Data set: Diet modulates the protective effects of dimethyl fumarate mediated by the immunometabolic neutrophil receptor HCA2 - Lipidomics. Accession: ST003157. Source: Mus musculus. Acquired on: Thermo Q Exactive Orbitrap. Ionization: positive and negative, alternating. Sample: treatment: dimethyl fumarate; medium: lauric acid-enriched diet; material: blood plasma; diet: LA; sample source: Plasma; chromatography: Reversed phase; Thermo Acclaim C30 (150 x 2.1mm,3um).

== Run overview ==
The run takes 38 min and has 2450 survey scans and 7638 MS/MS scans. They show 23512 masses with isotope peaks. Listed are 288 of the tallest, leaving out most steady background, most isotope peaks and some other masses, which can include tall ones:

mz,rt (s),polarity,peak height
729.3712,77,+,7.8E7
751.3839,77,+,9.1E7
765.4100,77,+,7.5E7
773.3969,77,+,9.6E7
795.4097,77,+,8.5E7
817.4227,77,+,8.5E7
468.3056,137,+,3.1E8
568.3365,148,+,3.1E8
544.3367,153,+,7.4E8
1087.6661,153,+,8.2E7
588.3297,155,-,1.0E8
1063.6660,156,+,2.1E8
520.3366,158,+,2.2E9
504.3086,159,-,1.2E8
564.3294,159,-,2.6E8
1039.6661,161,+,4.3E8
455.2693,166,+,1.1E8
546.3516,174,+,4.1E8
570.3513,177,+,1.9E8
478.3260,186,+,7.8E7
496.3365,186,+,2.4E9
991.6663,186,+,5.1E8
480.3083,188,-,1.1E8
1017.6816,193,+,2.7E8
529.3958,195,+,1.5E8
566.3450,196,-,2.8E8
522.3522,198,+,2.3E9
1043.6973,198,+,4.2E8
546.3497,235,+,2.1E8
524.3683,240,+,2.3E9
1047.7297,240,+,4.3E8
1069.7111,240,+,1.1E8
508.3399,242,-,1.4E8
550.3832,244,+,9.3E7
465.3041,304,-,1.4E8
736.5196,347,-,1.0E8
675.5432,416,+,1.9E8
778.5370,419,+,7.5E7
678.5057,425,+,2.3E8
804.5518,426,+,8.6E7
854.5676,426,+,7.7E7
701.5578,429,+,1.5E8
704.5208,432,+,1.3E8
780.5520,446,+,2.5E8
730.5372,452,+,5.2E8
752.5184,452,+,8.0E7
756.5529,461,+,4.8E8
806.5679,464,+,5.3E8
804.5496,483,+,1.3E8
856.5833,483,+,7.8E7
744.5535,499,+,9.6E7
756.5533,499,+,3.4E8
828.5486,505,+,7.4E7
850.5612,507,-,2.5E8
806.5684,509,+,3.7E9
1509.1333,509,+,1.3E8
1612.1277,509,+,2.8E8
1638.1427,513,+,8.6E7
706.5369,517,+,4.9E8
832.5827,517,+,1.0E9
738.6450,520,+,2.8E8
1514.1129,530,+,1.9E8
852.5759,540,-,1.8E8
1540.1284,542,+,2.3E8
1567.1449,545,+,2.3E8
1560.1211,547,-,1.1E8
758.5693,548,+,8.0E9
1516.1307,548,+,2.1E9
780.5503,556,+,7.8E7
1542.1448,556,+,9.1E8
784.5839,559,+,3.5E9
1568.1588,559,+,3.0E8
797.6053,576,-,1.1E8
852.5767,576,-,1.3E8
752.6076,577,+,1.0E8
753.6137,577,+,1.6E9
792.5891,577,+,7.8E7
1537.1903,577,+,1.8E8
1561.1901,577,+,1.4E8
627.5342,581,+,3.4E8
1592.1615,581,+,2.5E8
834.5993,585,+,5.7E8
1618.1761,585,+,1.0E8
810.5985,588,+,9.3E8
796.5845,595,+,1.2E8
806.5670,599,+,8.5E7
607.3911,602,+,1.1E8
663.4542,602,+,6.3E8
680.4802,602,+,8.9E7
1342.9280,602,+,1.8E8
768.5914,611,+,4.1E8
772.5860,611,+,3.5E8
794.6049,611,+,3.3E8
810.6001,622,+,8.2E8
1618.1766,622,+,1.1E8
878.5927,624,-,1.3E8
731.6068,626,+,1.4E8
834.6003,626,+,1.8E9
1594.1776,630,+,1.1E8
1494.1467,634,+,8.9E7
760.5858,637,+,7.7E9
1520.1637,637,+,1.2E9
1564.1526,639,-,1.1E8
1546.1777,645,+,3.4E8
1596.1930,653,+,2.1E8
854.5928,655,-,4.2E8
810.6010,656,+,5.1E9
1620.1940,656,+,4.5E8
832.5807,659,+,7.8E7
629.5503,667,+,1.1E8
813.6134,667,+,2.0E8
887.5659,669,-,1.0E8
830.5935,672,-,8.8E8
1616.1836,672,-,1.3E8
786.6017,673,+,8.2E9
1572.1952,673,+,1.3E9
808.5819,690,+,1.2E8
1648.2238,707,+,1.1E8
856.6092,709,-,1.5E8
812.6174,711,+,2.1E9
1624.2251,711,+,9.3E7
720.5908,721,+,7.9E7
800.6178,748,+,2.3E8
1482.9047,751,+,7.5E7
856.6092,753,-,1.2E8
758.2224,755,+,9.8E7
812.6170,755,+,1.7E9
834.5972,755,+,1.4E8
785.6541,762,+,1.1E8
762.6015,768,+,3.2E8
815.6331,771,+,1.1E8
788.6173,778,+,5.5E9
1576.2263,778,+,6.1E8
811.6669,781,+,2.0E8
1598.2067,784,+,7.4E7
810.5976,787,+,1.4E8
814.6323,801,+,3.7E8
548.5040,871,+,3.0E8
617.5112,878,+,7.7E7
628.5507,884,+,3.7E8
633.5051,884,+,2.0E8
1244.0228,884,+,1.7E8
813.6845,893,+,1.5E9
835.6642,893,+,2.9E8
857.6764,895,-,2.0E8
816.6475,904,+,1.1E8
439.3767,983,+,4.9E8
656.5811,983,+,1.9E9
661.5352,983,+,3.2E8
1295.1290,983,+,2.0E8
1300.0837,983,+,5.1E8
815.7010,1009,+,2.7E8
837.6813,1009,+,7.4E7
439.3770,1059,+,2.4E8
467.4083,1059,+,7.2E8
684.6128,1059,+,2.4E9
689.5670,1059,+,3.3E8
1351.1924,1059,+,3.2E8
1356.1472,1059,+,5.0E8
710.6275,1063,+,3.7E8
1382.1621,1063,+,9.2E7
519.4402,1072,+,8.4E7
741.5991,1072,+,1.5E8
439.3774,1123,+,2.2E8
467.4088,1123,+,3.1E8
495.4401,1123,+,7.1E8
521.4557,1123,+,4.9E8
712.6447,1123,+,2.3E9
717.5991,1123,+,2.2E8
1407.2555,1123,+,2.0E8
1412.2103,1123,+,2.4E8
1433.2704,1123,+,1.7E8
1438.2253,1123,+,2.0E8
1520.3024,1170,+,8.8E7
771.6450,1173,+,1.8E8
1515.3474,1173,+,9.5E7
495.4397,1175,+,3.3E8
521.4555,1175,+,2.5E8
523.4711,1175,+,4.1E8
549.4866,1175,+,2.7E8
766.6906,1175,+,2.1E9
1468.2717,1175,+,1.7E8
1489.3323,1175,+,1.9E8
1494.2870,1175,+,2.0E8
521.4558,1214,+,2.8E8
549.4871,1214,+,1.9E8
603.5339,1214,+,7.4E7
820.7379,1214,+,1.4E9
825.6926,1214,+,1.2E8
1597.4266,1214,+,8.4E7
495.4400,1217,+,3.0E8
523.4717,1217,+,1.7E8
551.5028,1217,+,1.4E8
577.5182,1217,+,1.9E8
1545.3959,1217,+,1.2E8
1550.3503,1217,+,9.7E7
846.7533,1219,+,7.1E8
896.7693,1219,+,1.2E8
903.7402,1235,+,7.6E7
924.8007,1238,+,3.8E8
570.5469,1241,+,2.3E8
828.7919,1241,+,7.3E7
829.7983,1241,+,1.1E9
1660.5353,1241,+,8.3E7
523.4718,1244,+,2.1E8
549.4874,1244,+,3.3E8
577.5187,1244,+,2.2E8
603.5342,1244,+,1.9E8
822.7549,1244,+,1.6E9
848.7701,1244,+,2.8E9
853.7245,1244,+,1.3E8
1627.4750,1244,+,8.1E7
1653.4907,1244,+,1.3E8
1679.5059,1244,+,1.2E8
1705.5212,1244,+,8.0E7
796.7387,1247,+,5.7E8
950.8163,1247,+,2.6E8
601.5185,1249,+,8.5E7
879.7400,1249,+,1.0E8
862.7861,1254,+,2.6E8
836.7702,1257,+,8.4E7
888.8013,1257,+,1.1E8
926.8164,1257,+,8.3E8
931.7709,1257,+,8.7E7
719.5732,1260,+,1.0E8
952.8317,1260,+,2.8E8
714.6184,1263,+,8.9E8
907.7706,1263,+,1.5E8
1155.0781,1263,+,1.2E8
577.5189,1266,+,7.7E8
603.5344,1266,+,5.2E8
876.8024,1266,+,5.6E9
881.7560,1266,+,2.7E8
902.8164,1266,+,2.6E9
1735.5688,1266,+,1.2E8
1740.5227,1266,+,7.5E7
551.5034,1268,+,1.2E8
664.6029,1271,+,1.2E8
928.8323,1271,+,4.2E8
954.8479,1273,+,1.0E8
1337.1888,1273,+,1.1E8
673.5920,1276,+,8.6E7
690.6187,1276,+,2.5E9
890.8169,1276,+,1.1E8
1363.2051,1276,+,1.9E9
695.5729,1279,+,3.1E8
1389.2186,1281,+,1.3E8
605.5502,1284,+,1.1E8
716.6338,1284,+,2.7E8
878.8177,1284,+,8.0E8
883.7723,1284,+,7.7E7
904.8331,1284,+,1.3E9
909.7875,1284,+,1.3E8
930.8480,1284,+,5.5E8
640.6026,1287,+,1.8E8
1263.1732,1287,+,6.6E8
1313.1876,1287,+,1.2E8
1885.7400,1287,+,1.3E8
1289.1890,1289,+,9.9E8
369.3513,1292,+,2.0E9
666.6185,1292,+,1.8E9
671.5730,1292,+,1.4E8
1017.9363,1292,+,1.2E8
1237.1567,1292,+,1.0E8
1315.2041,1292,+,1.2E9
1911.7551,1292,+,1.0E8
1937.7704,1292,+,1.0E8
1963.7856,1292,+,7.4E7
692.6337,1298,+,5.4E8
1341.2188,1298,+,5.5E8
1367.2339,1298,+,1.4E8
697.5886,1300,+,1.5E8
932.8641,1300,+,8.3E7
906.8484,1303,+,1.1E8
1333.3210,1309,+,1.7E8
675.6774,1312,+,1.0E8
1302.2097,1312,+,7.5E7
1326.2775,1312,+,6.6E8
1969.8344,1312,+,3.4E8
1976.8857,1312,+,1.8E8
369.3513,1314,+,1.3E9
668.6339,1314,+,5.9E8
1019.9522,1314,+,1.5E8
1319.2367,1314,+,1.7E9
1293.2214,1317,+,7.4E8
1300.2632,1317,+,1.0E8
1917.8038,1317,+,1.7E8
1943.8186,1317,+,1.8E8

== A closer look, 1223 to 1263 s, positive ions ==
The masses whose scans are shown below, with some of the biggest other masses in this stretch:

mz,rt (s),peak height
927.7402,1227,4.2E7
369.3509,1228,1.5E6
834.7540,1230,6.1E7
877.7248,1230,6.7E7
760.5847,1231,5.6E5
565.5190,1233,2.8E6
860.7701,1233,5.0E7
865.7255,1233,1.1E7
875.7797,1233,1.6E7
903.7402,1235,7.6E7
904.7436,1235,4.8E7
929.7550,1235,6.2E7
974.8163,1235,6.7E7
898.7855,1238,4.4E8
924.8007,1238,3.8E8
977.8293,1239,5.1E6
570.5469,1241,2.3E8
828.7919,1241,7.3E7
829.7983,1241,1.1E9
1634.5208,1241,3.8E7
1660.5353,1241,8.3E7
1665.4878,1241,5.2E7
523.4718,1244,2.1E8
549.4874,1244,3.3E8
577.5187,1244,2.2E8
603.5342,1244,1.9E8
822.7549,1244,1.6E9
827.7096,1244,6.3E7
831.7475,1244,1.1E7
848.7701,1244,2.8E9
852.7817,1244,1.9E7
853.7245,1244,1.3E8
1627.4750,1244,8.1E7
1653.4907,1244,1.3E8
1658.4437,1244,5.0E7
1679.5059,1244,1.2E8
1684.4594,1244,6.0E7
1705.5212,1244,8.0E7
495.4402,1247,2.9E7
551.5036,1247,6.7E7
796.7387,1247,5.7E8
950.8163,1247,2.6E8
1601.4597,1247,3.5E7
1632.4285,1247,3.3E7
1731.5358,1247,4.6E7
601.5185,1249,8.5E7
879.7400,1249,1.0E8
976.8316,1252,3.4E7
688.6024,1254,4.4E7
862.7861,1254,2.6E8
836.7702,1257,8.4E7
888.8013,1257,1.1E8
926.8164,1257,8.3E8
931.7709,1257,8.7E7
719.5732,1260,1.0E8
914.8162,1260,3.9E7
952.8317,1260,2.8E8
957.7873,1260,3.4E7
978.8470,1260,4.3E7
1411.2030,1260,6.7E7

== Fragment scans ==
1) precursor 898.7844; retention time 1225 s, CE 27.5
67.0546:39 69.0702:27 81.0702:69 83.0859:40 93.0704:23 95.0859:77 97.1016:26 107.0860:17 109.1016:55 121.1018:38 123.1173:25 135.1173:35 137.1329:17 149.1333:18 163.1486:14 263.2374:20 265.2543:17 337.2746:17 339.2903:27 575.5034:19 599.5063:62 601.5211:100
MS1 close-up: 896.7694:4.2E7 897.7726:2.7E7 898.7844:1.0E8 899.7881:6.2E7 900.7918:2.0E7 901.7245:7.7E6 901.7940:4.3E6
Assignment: triacylglycerol; TG 54:5; C57H100O6; [M+NH4]+.

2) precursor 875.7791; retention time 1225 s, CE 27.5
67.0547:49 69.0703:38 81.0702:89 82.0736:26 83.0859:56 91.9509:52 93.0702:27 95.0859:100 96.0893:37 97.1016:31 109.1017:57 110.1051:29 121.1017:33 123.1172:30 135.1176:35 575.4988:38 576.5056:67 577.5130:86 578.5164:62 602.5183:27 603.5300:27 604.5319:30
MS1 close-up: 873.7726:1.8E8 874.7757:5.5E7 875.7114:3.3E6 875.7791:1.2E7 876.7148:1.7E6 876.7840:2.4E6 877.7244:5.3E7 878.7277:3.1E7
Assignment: The ion is C54H103N2O6+. This ion alone may not settle the call.

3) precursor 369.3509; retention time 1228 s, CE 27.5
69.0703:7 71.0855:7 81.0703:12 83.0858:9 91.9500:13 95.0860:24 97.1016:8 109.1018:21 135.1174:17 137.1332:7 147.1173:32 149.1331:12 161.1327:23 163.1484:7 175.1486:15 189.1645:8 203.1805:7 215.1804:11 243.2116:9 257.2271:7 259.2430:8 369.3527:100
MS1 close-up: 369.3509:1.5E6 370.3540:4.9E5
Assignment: The ion is C27H45+. Likely class: Steroids and steroid derivatives.

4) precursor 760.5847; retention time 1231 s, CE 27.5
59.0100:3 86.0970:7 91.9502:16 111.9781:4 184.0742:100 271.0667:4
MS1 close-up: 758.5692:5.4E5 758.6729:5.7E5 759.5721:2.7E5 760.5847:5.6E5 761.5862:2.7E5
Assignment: PC 34:1, C42H82NO8P, [M+H]+; phosphatidylcholine by its class-specific fragments.

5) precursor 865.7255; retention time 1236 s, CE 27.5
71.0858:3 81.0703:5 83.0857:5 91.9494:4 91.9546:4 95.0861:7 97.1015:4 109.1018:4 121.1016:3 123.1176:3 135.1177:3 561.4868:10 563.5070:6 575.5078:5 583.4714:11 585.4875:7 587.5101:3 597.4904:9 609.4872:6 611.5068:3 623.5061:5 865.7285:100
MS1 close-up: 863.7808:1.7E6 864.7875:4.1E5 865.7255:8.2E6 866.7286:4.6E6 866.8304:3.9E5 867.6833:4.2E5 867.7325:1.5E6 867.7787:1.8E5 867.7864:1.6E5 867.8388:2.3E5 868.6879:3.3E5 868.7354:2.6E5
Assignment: Ion C54H98NaO6+, likely [M+Na]+ of C54H98O6; structure open. Likely class: Glycerolipids.

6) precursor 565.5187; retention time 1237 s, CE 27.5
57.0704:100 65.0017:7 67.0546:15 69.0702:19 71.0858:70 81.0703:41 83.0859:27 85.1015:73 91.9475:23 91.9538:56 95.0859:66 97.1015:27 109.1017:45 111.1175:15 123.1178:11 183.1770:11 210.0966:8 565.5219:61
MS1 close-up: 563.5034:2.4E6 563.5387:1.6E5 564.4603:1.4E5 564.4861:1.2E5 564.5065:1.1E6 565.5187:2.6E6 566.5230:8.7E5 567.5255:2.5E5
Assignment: Tentative composition C36H69O4+.

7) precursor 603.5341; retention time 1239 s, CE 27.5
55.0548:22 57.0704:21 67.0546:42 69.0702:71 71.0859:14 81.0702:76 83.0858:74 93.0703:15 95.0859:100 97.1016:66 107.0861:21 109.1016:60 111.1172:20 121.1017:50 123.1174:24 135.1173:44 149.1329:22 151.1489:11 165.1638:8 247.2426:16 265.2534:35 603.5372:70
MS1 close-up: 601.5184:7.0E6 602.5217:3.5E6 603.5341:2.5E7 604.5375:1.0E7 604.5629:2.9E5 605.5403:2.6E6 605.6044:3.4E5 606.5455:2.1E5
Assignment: Ion C39H71O4+, likely [M+H-H2O]+ of C39H72O5; structure open. Likely class: Glycerolipids.

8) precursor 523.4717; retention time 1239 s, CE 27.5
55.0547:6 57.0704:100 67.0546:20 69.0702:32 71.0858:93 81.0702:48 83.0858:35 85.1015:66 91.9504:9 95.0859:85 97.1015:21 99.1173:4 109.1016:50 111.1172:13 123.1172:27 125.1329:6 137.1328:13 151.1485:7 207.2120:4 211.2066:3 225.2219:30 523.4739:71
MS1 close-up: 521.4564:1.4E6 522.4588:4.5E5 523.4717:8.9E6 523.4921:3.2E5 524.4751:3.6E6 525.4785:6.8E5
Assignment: Ion C33H63O4+, likely [M+H-H2O]+ of C33H64O5; structure open. Likely class: Glycerolipids.

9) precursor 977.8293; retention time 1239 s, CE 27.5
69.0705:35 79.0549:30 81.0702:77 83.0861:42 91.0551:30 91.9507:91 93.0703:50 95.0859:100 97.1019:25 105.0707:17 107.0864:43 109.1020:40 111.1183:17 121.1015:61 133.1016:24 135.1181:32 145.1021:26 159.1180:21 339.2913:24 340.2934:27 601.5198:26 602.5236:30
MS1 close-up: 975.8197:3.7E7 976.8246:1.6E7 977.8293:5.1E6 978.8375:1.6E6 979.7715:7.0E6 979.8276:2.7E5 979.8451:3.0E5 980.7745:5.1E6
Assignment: The ion is C62H109N2O6+. This ion alone may not settle the call.

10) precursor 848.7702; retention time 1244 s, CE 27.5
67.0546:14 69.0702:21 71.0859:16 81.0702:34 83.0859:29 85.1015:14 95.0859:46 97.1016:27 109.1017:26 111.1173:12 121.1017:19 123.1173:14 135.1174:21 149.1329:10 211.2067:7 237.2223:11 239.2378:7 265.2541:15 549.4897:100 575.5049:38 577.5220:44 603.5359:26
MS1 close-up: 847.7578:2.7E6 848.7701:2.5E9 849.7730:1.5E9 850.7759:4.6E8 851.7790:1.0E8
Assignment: Lipid: TG 50:2 (C53H98O6, [M+NH4]+).

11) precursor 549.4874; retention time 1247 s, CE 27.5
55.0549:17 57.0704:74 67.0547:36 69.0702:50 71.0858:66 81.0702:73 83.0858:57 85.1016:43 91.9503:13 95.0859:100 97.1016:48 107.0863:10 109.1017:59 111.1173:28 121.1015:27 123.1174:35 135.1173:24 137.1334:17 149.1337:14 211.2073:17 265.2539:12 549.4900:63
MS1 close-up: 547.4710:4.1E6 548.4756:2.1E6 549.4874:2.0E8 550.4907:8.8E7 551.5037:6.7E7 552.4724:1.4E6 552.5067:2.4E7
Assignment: Ion C35H65O4+, likely [M+H-H2O]+ of C35H66O5; structure open. Likely class: Glycerolipids.

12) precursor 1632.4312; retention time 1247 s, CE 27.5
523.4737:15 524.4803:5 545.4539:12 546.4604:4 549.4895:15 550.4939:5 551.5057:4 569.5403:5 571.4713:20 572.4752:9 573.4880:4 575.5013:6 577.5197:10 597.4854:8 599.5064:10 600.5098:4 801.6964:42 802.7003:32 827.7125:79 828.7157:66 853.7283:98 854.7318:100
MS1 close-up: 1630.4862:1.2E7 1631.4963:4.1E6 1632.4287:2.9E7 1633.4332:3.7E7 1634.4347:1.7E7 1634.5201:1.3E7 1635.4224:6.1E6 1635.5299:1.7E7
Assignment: The ion is C102H192NaO12+. This ion alone may not settle the call. Some main peaks are unassigned, so the spectrum may be mixed.

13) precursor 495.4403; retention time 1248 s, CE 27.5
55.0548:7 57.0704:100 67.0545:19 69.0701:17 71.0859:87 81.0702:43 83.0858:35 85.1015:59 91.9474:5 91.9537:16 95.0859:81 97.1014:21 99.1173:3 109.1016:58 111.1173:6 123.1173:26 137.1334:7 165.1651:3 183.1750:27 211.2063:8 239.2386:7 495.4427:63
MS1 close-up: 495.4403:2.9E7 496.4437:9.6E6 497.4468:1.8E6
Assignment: Tentative composition C31H59O4+.

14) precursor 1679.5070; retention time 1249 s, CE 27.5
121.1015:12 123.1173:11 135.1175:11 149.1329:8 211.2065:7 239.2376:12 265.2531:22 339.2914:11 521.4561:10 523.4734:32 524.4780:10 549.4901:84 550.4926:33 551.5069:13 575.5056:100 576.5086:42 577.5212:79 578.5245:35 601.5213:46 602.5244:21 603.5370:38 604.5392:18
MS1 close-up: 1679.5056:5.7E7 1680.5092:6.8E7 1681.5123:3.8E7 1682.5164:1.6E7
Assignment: Elutes with scan 10, and the two masses fit one molecule, C53H98O6, as [M+NH4]+ there and [2M+NH4]+ here. That would make the ion C106H200NO12+.

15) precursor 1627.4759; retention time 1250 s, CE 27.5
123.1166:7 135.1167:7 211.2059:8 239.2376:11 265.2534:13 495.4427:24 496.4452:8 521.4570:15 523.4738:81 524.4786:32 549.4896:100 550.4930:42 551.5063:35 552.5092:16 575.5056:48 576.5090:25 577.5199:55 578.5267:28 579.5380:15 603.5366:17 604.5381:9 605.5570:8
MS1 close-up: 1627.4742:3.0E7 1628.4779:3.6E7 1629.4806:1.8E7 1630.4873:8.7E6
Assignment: The ion is C102H196NO12+. This ion alone may not settle the call. Some main peaks are unassigned, so the spectrum may be mixed.

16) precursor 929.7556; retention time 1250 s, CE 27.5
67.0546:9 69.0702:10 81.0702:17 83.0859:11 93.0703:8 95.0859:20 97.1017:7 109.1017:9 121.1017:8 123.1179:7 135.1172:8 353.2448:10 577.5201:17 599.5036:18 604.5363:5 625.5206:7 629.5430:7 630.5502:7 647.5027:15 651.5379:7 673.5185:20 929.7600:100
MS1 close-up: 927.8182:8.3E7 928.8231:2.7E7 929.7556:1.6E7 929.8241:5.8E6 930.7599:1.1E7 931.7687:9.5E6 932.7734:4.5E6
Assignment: Tentative composition C59H102NaO6+.

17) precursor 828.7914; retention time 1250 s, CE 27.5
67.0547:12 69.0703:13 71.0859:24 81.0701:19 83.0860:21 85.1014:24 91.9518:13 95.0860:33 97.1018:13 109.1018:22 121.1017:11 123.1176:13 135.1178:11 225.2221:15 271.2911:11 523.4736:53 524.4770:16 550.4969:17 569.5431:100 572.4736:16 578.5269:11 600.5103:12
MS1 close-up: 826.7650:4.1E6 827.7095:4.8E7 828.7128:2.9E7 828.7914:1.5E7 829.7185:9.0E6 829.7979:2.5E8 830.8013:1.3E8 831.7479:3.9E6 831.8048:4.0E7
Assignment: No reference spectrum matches. No confident formula. By mass alone: 109.1018 C8H13+, 95.0860 C7H11+, 85.1014 C6H13+, 83.0860 C6H11+, 71.0859 C5H11+. The spectrum may be mixed.

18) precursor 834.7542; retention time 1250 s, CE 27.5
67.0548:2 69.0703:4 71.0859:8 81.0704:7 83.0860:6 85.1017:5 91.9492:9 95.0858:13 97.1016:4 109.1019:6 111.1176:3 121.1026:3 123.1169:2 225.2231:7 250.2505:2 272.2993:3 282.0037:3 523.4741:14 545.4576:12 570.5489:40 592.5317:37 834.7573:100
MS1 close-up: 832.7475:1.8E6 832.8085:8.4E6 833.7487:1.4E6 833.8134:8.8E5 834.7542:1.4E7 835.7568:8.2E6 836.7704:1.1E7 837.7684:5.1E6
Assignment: Tentative composition C52H100NO6+.

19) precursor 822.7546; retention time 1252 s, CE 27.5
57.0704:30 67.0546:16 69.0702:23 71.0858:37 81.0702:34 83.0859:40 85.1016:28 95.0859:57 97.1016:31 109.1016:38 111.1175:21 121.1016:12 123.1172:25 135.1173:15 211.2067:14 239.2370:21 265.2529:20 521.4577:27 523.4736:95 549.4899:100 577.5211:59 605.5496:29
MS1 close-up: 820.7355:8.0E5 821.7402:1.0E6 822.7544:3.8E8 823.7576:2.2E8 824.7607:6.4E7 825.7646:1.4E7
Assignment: [M+NH4]+ of TG 48:1, C51H96O6 (rule-based lipid annotation). Sum composition; the individual chains are not resolved.

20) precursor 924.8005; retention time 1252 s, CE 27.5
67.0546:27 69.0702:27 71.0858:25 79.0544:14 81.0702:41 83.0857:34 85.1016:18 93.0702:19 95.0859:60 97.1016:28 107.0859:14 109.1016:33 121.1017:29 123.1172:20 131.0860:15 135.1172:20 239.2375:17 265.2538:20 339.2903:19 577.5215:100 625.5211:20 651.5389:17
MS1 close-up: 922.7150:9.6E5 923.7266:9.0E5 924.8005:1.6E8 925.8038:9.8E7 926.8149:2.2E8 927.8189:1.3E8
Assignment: [M+NH4]+ of TG 56:6, C59H102O6 (rule-based lipid annotation).

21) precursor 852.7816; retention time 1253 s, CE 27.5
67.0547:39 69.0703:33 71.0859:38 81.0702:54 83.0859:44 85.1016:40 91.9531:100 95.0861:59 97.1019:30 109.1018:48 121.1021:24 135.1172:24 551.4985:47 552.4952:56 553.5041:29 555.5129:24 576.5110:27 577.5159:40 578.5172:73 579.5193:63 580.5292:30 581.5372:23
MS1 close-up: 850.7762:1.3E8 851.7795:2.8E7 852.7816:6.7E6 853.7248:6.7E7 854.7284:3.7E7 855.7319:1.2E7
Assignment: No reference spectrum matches. No confident formula. By mass alone: 109.1018 C8H13+, 95.0861 C7H11+, 85.1016 C6H13+, 83.0859 C6H11+, 81.0702 C6H9+.

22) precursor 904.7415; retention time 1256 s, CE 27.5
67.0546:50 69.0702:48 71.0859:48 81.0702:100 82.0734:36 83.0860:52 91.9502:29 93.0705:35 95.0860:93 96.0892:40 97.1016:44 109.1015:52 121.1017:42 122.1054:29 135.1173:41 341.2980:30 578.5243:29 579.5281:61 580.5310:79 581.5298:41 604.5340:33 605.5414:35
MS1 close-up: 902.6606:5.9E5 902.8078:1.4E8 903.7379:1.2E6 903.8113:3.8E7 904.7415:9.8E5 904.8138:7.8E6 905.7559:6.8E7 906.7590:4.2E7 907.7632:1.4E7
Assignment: Tentative composition C58H98NO6+. The spectrum may be mixed.

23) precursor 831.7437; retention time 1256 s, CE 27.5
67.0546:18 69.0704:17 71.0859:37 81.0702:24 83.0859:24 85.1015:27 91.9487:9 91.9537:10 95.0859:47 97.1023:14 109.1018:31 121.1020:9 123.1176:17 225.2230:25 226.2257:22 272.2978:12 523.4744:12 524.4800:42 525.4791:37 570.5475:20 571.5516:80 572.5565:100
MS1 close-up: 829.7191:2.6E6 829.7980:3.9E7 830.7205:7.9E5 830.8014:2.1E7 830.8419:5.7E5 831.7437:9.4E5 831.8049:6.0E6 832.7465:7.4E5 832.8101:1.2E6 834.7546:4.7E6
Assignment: Tentative composition C53H99O6+. The spectrum may be mixed.

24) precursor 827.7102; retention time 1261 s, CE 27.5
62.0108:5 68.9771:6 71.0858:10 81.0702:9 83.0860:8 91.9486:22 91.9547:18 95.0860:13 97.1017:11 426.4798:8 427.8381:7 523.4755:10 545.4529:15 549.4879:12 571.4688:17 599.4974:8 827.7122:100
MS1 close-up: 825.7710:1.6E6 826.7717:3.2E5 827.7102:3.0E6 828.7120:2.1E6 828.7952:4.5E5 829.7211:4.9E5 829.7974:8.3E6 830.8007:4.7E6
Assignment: Appears at about the same time as scan 19, and the two masses fit one molecule, C51H96O6, as [M+NH4]+ there and [M+Na]+ here. So this ion is probably C51H96NaO6+.

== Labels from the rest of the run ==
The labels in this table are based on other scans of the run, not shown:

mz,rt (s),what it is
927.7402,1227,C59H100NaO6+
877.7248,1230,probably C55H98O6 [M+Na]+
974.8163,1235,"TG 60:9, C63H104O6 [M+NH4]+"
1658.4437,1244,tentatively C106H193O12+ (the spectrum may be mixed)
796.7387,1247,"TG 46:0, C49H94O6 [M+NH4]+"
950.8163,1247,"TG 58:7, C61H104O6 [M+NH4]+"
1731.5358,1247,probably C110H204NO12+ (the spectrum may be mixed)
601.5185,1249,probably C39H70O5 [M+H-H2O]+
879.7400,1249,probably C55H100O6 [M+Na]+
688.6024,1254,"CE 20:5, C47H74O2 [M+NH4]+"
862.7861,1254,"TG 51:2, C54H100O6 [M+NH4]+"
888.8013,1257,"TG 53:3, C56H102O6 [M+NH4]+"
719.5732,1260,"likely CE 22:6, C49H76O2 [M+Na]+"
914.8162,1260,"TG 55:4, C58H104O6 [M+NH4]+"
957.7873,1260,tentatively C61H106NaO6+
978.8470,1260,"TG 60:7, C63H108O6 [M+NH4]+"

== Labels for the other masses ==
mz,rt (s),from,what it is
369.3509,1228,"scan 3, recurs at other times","C27H45+ (perhaps background, or a peak's tail)"
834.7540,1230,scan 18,tentatively C52H100NO6+
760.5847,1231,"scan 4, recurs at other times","PC 34:1, C42H82NO8P [M+H]+ (perhaps background, or a peak's tail)"
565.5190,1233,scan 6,tentatively C36H69O4+
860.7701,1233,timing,probably [M+NH4]+ of the molecule that gives 865.7255 (C54H98O6)
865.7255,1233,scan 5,probably C54H98O6 [M+Na]+
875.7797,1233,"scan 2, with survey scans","probably an isotope peak of 872.7696, and not the ion that its scan alone suggests"
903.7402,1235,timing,probably [M+Na]+ of the molecule that gives 898.7855 (TG 54:5)
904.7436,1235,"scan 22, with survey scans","probably an isotope peak of 903.7402, and not the ion that its scan alone suggests"
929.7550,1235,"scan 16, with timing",probably [M+Na]+ of the molecule that gives 924.8007 (TG 56:6)
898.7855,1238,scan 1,"TG 54:5, C57H100O6 [M+NH4]+"
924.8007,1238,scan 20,"TG 56:6, C59H102O6 [M+NH4]+"
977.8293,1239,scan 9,probably C62H109N2O6+
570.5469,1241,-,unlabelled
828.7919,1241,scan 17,unlabelled
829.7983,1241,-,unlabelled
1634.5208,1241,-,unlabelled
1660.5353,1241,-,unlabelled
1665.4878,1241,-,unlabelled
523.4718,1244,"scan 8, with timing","C33H63O4+, probably an in-source fragment of the molecule that gives 822.7549 (TG 48:1)"
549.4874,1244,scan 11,probably C35H66O5 [M+H-H2O]+
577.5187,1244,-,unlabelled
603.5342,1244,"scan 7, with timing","C39H71O4+, probably an in-source fragment of the molecule that gives 848.7701 (TG 50:2)"
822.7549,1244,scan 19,"TG 48:1, C51H96O6 [M+NH4]+"
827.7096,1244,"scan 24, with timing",probably [M+Na]+ of the molecule that gives 822.7549 (TG 48:1)
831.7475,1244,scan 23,tentatively C53H99O6+ (the spectrum may be mixed)
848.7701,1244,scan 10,"TG 50:2, C53H98O6 [M+NH4]+"
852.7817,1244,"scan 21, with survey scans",probably an isotope peak of 848.7701
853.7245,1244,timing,probably [M+Na]+ of the molecule that gives 848.7701 (TG 50:2)
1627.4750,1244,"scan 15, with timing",probably [2M+NH4]+ of the molecule that gives 822.7549 (TG 48:1)
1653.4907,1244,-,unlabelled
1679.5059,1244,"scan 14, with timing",probably [2M+NH4]+ of the molecule that gives 848.7701 (TG 50:2)
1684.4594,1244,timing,probably [2M+Na]+ of the molecule that gives 848.7701 (TG 50:2)
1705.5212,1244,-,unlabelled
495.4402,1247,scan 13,tentatively C31H59O4+
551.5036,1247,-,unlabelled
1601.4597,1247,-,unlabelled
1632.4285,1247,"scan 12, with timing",probably [2M+Na]+ of the molecule that gives 822.7549 (TG 48:1)
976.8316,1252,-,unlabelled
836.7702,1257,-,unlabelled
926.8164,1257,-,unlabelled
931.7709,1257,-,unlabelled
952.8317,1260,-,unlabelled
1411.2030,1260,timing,probably [2M+NH4]+ of the molecule that gives 719.5732 (likely CE 22:6)

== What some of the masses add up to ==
- At 1233 s, 2 masses probably come from one molecule, C54H98O6: 865.7255 [M+Na]+ and 860.7701 [M+NH4]+.
- At 1238 s, 2 masses probably come from one molecule, TG 54:5 (C57H100O6): 898.7855 [M+NH4]+ and 903.7402 [M+Na]+.
- At 1238 s, 2 masses probably come from one molecule, TG 56:6 (C59H102O6): 924.8007 [M+NH4]+ and 929.7550 [M+Na]+.
- At 1244 s, 5 masses probably come from one molecule, TG 50:2 (C53H98O6): 848.7701 [M+NH4]+, 853.7245 [M+Na]+, 1684.4594 [2M+Na]+, 1679.5059 [2M+NH4]+ and 603.5342 fragment.
- At 1244 s, 5 masses probably come from one molecule, TG 48:1 (C51H96O6): 822.7549 [M+NH4]+, 827.7096 [M+Na]+, 1632.4285 [2M+Na]+, 1627.4750 [2M+NH4]+ and 523.4718 fragment.
- At 1260 s, 2 masses probably come from one molecule, likely CE 22:6 (C49H76O2): 719.5732 [M+Na]+ and 1411.2030 [2M+NH4]+.